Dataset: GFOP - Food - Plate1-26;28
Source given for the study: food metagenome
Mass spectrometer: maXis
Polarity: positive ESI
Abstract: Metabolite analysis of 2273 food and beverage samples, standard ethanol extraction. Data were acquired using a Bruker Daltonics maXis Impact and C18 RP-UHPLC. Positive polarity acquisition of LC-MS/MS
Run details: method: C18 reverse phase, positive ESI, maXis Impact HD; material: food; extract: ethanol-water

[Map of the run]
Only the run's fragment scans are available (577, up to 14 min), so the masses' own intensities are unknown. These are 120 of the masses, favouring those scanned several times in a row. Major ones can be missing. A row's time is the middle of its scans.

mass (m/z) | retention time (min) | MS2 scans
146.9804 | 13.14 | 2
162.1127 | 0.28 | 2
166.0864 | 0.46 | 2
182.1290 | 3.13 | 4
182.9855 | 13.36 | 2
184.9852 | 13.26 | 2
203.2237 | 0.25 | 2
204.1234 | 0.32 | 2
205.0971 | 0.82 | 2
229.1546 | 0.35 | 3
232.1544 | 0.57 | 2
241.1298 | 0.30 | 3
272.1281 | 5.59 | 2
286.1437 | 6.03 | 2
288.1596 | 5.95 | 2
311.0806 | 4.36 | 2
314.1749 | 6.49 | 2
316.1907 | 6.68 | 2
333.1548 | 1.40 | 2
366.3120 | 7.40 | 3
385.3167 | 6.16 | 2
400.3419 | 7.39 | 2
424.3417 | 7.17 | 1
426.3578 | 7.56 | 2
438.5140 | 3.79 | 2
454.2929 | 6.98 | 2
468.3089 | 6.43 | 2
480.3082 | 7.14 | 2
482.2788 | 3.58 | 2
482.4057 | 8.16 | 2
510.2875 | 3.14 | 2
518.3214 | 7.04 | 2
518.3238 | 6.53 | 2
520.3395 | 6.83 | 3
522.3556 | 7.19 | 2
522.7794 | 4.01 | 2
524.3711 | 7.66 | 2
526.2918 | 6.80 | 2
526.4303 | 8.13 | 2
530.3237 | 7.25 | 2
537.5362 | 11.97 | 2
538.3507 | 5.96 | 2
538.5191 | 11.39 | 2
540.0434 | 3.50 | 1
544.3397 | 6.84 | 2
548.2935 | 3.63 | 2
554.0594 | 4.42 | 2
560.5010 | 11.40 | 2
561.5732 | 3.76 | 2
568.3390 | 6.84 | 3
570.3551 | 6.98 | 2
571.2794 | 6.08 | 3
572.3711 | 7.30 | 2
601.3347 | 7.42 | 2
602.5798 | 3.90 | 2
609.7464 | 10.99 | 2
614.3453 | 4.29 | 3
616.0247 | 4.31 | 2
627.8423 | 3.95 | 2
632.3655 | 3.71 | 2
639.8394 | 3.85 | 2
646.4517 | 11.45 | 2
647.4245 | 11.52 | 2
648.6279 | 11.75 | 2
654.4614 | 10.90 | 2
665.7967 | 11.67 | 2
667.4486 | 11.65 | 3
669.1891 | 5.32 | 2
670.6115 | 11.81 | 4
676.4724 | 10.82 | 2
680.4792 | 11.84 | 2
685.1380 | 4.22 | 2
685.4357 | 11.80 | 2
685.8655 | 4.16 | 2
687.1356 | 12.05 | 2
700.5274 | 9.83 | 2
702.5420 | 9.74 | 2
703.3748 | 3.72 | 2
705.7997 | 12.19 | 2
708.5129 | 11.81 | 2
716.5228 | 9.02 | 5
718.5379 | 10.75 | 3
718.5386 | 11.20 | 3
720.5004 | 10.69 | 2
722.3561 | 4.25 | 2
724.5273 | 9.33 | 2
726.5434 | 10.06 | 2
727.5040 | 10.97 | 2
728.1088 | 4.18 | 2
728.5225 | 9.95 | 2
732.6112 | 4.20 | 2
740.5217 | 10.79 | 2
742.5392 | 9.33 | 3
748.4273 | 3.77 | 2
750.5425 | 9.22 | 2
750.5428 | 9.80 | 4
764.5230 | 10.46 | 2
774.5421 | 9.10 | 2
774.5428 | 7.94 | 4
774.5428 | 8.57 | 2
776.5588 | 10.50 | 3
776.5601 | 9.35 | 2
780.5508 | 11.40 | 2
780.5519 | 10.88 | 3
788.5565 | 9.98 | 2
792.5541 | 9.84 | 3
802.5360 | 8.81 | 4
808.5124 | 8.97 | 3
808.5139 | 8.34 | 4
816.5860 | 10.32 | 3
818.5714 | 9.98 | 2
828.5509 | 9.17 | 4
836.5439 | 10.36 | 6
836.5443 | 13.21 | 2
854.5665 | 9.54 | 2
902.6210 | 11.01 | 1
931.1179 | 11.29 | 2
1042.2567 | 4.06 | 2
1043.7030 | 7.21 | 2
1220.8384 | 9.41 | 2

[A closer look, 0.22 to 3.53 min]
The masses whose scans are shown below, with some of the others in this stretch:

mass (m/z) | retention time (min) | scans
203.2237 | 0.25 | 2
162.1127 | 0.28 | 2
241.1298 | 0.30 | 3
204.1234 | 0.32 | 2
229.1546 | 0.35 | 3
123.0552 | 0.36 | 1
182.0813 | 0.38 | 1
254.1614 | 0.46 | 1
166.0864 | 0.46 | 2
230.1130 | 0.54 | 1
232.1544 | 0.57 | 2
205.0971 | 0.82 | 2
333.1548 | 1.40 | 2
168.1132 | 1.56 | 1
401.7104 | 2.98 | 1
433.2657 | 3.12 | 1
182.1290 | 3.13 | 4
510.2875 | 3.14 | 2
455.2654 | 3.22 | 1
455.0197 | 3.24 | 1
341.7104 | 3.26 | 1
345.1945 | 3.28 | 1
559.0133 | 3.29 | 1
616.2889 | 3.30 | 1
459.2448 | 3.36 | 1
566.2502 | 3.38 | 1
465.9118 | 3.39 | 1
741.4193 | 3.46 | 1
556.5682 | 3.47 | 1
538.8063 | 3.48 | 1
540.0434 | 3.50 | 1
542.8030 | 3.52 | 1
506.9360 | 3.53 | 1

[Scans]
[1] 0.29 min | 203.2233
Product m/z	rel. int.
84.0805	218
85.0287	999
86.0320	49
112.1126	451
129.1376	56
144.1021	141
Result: Composition C10H27N4+; not identified further. Some main peaks are unassigned, so the spectrum may be mixed.

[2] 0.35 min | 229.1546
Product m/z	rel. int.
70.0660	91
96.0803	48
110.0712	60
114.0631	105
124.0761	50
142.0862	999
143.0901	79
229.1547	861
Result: [M]+ of C11H21N2O3; best candidate, uncertain: Tmap, CC(C(=O)N1CCCC1C(=O)[O-])[N+](C)(C)C.
Peak formulas, by exact mass:
  229.1547 = C11H21N2O3+ (precursor)
  142.0862 = C7H12NO2+ (C4H9NO lost)
  124.0761 = C7H10NO+
  96.0803 = C6H10N+
  70.0660 = C4H8N+
Ranked candidates:
  Tmap, CC(C(=O)N1CCCC1C(=O)[O-])[N+](C)(C)C as [M]+: 0.67
  C[N+](C)(C)CCC(=O)N1CCCC1C(=O)O as [M]+ (in silico): 0.03
  none of these: 0.30

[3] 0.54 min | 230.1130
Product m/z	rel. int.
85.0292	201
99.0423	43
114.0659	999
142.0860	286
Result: Likely formula C9H15N3O4 ([M+H]+, ion C9H16N3O4+).
Peak formulas, by exact mass:
  142.0860 = C7H12NO2+ (C2H4N2O2 lost)
  114.0659 = C4H8N3O+
  85.0292 = C4H5O2+
Ranked candidates for C9H15N3O4 [M+H]+:
  NC1=NC(=O)N(C2CC(O)C(CO)O2)CC1: 0.13
  none of these: 0.87

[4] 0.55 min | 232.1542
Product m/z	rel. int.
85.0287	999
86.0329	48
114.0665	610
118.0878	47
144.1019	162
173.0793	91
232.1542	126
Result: Composition C11H22NO4+; not identified further. This scan alone may not settle the call.
Peak formulas, by exact mass:
  232.1542 = C11H22NO4+ (precursor)
  144.1019 = C7H14NO2+ (C4H8O2 lost)
  85.0287 = C4H5O2+

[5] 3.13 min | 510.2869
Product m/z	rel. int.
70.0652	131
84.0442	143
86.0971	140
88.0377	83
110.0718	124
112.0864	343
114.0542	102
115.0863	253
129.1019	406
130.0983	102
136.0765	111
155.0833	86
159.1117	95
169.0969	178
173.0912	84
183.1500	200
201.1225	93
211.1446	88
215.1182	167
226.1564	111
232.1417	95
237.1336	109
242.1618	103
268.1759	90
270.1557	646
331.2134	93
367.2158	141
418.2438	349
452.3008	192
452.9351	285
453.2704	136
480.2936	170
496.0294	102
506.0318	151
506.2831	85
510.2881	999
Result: Low-mass fragments fit 115.0863 C5H11N2O+, 112.0864 C5H10N3+, 84.0442 C4H6NO+, 70.0652 C4H8N+.

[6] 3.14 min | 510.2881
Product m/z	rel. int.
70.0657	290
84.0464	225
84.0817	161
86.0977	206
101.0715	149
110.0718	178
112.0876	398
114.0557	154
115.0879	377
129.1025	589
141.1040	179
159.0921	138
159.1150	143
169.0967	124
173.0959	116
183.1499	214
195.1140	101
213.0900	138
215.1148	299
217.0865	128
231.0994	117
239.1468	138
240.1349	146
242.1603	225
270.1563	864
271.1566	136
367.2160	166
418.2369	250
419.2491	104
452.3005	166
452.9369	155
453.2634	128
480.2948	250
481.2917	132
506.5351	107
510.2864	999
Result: Low-mass fragments fit 159.0921 C10H11N2+, 129.1025 C6H13N2O+, 101.0715 C4H9N2O+, 70.0657 C4H8N+.

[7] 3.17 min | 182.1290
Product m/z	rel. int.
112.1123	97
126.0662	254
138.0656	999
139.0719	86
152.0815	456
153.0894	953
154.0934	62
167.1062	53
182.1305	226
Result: Likely formula C9H15N3O ([M+H]+, ion C9H16N3O+). This scan alone may not settle the call.
Peak formulas, by exact mass:
  182.1305 = C9H16N3O+ (precursor)
  153.0894 = C7H11N3O+•
  152.0815 = C7H10N3O+ (C2H6 lost)
  138.0656 = C6H8N3O+ (C3H8 lost)
  126.0662 = C5H8N3O+ (C4H8 lost)
  112.1123 = C7H14N+ (C2H2N2O lost)

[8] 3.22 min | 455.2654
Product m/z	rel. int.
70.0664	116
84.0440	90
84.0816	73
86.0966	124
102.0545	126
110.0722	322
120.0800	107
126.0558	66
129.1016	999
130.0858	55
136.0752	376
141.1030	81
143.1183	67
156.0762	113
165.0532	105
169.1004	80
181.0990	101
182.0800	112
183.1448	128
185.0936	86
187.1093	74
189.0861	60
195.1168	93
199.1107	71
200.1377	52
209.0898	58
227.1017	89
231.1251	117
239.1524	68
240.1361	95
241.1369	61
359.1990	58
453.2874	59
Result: Low-mass fragments fit 156.0762 C6H10N3O2+, 143.1183 C7H15N2O+, 102.0545 C4H8NO2+, 86.0966 C5H12N+, 84.0440 C4H6NO+.

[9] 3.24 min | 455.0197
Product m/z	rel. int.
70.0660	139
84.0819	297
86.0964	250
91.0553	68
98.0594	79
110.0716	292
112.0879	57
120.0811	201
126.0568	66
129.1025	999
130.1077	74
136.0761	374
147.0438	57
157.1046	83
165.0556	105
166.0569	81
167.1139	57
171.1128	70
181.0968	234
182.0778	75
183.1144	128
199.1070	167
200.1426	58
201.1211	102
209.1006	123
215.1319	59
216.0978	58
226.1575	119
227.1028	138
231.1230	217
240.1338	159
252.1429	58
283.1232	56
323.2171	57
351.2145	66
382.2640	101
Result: Low-mass fragments fit 171.1128 C8H15N2O2+, 136.0761 C8H10NO+, 129.1025 C6H13N2O+, 120.0811 C8H10N+, 86.0964 C5H12N+.

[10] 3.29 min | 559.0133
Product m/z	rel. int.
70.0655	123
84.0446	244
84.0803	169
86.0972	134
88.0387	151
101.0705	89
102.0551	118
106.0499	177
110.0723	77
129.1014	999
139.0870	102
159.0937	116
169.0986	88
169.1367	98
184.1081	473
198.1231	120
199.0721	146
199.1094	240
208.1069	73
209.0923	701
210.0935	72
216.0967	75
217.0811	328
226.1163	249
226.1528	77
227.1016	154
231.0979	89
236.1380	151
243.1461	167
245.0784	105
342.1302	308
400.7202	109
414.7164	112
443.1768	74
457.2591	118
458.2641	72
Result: Low-mass fragments fit 139.0870 C7H11N2O+, 106.0499 C3H8NO3+, 102.0551 C4H8NO2+, 101.0705 C4H9N2O+, 88.0387 C3H6NO2+, 84.0803 C5H10N+, 84.0446 C4H6NO+, 70.0655 C4H8N+.

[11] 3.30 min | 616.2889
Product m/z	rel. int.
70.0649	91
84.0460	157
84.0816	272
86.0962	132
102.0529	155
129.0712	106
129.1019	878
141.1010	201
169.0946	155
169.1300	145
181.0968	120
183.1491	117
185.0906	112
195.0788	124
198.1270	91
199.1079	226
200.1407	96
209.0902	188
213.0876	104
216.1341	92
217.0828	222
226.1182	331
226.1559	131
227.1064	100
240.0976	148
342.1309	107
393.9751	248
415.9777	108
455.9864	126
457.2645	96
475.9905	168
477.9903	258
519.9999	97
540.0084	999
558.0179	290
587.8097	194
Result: Low-mass fragments fit 86.0962 C5H12N+, 70.0649 C4H8N+.

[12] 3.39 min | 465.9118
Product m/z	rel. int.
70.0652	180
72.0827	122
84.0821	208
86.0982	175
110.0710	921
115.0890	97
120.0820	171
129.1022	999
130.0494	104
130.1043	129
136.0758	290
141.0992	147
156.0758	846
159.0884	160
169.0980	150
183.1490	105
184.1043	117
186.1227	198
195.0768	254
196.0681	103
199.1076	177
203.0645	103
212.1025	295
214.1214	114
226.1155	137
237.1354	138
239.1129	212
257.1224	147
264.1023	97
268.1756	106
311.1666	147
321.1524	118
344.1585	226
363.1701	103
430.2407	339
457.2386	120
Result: Low-mass fragments fit 136.0758 C8H10NO+, 130.0494 C5H8NO3+, 129.1022 C6H13N2O+, 110.0710 C5H8N3+, 70.0652 C4H8N+.

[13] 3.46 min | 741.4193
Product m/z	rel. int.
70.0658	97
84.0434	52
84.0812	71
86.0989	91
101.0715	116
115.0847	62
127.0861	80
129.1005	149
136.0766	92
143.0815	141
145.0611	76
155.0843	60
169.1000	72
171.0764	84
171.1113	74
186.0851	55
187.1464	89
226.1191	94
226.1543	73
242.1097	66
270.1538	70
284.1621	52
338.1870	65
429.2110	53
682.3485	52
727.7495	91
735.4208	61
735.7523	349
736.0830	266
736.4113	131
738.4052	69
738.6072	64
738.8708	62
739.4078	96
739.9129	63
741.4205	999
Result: Low-mass fragments fit 171.0764 C7H11N2O3+, 145.0611 C5H9N2O3+, 143.0815 C6H11N2O2+, 101.0715 C4H9N2O+, 84.0812 C5H10N+, 70.0658 C4H8N+.

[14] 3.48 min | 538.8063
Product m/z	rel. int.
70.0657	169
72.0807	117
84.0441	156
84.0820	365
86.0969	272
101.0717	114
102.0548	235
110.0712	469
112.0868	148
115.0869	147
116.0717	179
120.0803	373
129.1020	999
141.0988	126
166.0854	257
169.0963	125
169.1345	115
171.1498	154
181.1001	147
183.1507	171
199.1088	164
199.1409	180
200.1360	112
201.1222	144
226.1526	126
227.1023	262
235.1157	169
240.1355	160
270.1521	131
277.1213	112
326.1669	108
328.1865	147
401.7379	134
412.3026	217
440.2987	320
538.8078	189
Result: Low-mass fragments fit 171.1498 C9H19N2O+, 129.1020 C6H13N2O+, 120.0803 C8H10N+, 115.0869 C5H11N2O+, 112.0868 C5H10N3+, 110.0712 C5H8N3+, 102.0548 C4H8NO2+, 86.0969 C5H12N+, 84.0441 C4H6NO+, 72.0807 C4H10N+, 70.0657 C4H8N+.

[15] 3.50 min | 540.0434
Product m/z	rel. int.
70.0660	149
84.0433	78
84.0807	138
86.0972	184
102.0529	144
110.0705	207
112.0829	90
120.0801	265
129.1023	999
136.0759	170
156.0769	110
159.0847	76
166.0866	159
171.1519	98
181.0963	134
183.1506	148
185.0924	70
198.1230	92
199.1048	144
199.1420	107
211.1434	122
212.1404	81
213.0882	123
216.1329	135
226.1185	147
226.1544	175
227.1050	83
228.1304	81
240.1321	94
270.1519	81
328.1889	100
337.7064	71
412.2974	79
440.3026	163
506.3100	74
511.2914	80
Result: Low-mass fragments fit 166.0866 C9H12NO2+, 156.0769 C6H10N3O2+, 136.0759 C8H10NO+, 129.1023 C6H13N2O+, 120.0801 C8H10N+, 84.0807 C5H10N+.

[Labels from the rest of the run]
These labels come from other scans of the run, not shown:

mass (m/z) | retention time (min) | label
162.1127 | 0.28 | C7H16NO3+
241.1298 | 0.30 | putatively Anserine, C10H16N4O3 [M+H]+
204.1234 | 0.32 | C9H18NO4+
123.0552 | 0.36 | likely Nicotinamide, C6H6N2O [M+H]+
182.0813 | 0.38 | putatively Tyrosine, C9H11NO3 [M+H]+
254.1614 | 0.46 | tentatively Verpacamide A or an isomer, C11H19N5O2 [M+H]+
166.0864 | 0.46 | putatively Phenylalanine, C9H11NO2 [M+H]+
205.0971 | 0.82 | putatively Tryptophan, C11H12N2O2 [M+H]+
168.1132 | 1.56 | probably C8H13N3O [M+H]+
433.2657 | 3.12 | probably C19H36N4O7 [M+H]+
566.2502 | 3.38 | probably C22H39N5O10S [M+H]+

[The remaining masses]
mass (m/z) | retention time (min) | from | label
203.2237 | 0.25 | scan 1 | probably C10H27N4+ (the spectrum may be mixed)
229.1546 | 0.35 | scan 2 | tentatively Tmap, C11H21N2O3 [M]+
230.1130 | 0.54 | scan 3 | probably C9H15N3O4 [M+H]+
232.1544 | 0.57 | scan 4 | probably C11H22NO4+
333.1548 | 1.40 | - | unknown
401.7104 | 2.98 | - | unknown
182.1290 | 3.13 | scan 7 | probably C9H15N3O [M+H]+
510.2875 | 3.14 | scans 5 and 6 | unknown
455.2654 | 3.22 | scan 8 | unknown
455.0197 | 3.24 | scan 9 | unknown
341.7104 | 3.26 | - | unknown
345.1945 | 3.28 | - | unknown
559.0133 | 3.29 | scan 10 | unknown
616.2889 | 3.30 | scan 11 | unknown
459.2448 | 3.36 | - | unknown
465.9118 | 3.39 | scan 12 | unknown
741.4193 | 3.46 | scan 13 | unknown
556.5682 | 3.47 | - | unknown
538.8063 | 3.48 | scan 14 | unknown
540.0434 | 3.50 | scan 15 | unknown
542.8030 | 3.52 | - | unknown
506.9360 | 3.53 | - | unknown